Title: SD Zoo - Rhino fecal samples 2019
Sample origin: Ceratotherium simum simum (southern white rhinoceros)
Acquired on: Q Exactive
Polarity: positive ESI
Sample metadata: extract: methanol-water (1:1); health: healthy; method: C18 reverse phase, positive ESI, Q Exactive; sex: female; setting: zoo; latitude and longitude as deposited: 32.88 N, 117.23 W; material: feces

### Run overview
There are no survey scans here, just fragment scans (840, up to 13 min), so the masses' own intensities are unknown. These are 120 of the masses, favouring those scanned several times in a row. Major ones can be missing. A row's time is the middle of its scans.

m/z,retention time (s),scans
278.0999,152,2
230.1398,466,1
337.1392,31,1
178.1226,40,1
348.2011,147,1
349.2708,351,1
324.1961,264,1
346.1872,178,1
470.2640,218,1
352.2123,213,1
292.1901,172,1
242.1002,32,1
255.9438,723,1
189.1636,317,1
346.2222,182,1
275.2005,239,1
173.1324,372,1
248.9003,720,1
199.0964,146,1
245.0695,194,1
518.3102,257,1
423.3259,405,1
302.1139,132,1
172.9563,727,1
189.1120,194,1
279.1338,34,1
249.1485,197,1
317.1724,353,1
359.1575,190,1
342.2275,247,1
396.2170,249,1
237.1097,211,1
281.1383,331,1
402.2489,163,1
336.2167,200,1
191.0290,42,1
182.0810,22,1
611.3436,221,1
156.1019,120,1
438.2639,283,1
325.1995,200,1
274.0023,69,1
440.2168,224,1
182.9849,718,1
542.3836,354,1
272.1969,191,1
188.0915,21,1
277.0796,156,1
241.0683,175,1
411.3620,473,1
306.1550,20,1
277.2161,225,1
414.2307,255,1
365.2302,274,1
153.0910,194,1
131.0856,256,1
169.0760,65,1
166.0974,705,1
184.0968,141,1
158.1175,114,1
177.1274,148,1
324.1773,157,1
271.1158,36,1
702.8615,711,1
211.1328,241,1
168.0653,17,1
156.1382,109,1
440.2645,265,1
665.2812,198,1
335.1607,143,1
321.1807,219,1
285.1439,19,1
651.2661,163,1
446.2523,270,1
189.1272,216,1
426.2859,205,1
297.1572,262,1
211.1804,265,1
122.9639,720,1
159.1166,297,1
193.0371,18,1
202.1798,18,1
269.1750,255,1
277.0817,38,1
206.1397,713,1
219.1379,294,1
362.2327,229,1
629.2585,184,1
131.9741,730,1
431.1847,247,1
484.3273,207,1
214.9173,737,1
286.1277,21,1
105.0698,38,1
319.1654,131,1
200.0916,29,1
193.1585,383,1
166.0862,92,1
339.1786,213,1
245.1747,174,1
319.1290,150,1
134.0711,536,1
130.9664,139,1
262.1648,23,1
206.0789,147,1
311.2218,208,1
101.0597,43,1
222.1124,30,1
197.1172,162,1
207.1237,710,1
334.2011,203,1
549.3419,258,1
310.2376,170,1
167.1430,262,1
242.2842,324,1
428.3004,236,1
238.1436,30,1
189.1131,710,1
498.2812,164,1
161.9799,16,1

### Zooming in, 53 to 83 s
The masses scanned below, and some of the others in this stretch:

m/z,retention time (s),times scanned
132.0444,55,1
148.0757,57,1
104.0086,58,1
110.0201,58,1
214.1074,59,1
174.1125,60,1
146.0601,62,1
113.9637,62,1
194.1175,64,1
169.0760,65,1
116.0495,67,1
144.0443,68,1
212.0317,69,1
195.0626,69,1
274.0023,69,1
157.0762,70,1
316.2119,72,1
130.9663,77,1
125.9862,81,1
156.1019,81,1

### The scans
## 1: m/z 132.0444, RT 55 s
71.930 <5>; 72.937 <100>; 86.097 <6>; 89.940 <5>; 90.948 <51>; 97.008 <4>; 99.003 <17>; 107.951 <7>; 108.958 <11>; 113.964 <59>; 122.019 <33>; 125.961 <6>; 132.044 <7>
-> Ion formula probably C8H6NO+. This ion alone may not settle the call. Much of the strong signal is not assigned to this ion.

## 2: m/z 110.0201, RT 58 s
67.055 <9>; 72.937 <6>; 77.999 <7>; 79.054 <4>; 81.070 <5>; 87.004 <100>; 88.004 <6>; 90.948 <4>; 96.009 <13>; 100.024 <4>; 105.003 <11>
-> Likely inorganic or metal-containing ion. This scan alone may not settle the call.

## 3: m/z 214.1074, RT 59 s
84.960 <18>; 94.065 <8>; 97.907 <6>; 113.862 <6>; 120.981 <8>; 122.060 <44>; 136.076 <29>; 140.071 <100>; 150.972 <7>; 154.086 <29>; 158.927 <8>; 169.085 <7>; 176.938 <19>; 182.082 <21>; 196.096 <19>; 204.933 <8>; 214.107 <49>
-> C10H16NO4+; most likely C10H15NO4 as [M+H]+. No structure assigned.
Assigned peaks:
  214.107 C10H16NO4+ precursor
  196.096 C10H14NO3+ (loss of H2O)
  182.082 C9H12NO3+ (loss of CH4O)
  169.085 C9H13O3+ (loss of CH3NO)
  154.086 C8H12NO2+ (loss of C2H4O2)
  140.071 C7H10NO2+ (loss of C3H6O2)
  136.076 C8H10NO+ (loss of C2H6O3)
  122.060 C7H8NO+ (loss of C3H8O3)
  94.065 C6H8N+

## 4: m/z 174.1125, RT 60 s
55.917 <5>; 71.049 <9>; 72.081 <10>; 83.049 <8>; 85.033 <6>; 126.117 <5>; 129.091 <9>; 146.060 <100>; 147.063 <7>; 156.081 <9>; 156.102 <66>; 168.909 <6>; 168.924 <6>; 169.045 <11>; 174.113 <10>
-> Ion formula probably C8H16NO3+.

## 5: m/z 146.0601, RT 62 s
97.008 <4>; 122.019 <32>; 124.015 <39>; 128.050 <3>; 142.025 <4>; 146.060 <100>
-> Composition C9H8NO+; not identified further.

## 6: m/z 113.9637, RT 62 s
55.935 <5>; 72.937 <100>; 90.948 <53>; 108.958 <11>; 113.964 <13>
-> Probably not a sample metabolite as such: iron adduct ion, FeC2H4NO+.

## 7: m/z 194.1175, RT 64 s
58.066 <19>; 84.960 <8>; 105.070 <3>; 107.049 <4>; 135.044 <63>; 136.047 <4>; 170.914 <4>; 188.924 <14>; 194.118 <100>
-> [M]+ of C11H16NO2; best candidate, uncertain: (4-carboxyphenyl)methyl-trimethylazanium, C[N+](C)(C)Cc1ccc(C(=O)O)cc1.
Possible structures for C11H16NO2 [M]+ (probability):
  (4-carboxyphenyl)methyl-trimethylazanium, C[N+](C)(C)Cc1ccc(C(=O)O)cc1 66%
  (3-carboxyphenyl)methyl-trimethylazanium, C[N+](C)(C)Cc1cccc(C(=O)O)c1 3%
  not listed 31%
Assigned peaks:
  194.118 C11H16NO2+ precursor
  135.044 C8H7O2+ (loss of C3H9N)
  107.049 C7H7O+ (loss of C4H9NO)
  105.070 C8H9+ (loss of C3H7NO2)
  58.066 C3H8N+

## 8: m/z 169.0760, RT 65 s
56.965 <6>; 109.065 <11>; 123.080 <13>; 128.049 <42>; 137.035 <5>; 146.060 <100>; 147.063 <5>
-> Ion formula probably C11H9N2+. Much of the strong signal is not assigned to this ion.

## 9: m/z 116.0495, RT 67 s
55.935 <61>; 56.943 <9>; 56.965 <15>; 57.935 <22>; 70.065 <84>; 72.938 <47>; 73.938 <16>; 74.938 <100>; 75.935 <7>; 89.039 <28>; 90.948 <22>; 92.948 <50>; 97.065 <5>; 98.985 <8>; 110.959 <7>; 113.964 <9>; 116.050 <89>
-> Ion formula probably C8H6N+. May be an in-source fragment. Much of the strong signal is not assigned to this ion.

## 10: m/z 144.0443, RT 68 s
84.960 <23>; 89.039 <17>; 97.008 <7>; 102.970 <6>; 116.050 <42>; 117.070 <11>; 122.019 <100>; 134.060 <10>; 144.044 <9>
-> Composition C9H6NO+; not identified further.

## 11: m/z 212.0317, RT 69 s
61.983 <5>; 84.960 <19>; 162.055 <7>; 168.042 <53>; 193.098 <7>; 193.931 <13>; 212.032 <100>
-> [M+Na]+ of C10H7NO3, probably Kynurenic acid, O=C(O)c1cc(=O)c2ccccc2[nH]1. This ion alone may not settle the call.
Assigned peaks:
  212.032 C10H7NNaO3+ precursor
  168.042 C9H7NNaO+ (loss of CO2)

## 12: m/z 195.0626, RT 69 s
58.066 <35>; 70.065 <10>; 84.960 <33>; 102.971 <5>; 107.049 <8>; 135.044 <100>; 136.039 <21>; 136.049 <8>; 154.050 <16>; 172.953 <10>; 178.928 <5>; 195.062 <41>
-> By mass alone: 154.050 C7H8NO3+, 136.039 C7H6NO2+.

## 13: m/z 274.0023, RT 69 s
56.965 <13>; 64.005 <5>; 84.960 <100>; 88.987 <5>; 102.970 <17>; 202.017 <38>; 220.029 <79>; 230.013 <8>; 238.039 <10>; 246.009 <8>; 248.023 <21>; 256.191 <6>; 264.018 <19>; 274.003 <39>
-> Probably not a sample metabolite as such: calcium adduct ion, CaC11H8NO5+.

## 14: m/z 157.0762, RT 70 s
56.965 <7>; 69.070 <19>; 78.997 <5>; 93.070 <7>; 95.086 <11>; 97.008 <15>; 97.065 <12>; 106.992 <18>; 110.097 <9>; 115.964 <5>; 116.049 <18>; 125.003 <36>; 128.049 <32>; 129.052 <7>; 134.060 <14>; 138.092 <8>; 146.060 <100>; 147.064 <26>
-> By mass alone: 128.049 C9H6N+, 116.049 C8H6N+, 95.086 C7H11+.

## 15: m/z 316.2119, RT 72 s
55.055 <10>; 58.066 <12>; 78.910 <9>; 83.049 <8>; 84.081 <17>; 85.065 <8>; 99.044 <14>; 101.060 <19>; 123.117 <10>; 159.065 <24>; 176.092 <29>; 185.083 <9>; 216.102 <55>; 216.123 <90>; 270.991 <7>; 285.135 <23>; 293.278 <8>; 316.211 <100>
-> C16H30NO5+; most likely C16H29NO5 as [M+H]+. No structure assigned.
Possible structures for C16H29NO5 [M+H]+ (probability):
  COC(=O)CCC(=O)OCCN1C(C)(C)CC(O)CC1(C)C 34%
  C=C(CC(=O)OC)OOCCN1C(C)(C)CC(O)CC1(C)C 19%
  not listed 47%
Assigned peaks:
  316.211 C16H30NO5+ precursor
  216.123 C10H18NO4+
  176.092 C7H14NO4+
  159.065 C7H11O4+
  123.117 C9H15+
  101.060 C5H9O2+
  99.044 C5H7O2+
  85.065 C5H9O+
  84.081 C5H10N+
  83.049 C5H7O+
  58.066 C3H8N+
  55.055 C4H7+

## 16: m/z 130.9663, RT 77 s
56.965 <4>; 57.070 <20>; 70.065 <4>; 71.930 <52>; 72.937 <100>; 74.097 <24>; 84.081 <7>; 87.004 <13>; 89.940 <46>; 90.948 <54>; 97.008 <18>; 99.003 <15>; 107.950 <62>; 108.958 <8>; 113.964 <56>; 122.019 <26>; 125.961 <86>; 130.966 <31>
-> Likely inorganic or metal-containing ion.

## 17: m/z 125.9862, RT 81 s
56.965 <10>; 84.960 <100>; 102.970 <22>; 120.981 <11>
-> Probably not a sample metabolite as such: calcium adduct ion, CaC3H4NO2+.

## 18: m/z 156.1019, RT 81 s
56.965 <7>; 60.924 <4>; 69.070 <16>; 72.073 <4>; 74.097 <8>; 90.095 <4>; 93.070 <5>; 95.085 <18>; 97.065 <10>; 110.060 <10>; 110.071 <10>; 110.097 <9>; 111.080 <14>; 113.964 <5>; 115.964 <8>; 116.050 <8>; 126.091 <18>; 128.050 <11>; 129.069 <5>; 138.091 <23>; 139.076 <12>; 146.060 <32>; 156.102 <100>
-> C8H14NO2+; most likely C8H13NO2 as [M+H]+. No structure assigned.
Assigned peaks:
  156.102 C8H14NO2+ precursor
  139.076 C8H11O2+ (loss of NH3)
  138.091 C8H12NO+ (loss of H2O)
  126.091 C7H12NO+ (loss of CH2O)
  111.080 C7H11O+ (loss of CH3NO)
  110.097 C7H12N+ (loss of CH2O2)
  110.060 C6H8NO+ (loss of C2H6O)
  97.065 C6H9O+ (loss of C2H5NO)
  95.085 C7H11+ (loss of CH3NO2)
  93.070 C7H9+ (loss of CH5NO2)
  74.097 C4H12N+ (loss of C4H2O2)
  69.070 C5H9+ (loss of C3H5NO2)

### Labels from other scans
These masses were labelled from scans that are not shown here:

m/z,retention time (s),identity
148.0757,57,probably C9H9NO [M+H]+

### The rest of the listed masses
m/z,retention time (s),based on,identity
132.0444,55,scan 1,tentatively C8H6NO+ (the spectrum may be mixed)
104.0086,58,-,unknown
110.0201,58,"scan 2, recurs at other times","probably an inorganic or metal-containing ion (perhaps background, or a peak's tail)"
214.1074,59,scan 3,probably C10H15NO4 [M+H]+
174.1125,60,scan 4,tentatively C8H16NO3+
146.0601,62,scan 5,probably C9H8NO+
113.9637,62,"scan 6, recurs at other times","probably an iron adduct ion (perhaps background, or a peak's tail)"
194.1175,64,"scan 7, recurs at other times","tentatively (4-carboxyphenyl)methyl-trimethylazanium, C11H16NO2 [M]+, usually a lab contaminant (perhaps background, or a peak's tail)"
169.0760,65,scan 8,tentatively C11H9N2+ (the spectrum may be mixed)
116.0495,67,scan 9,tentatively C8H6N+ (the spectrum may be mixed)
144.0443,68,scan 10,probably C9H6NO+
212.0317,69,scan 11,"likely Kynurenic acid, C10H7NO3 [M+Na]+"
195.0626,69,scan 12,unknown
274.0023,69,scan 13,probably a calcium adduct ion
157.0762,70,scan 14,unknown
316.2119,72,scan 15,probably C16H29NO5 [M+H]+
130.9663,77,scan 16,probably an inorganic or metal-containing ion
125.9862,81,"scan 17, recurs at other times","probably a calcium adduct ion (perhaps background, or a peak's tail)"
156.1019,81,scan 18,probably C8H13NO2 [M+H]+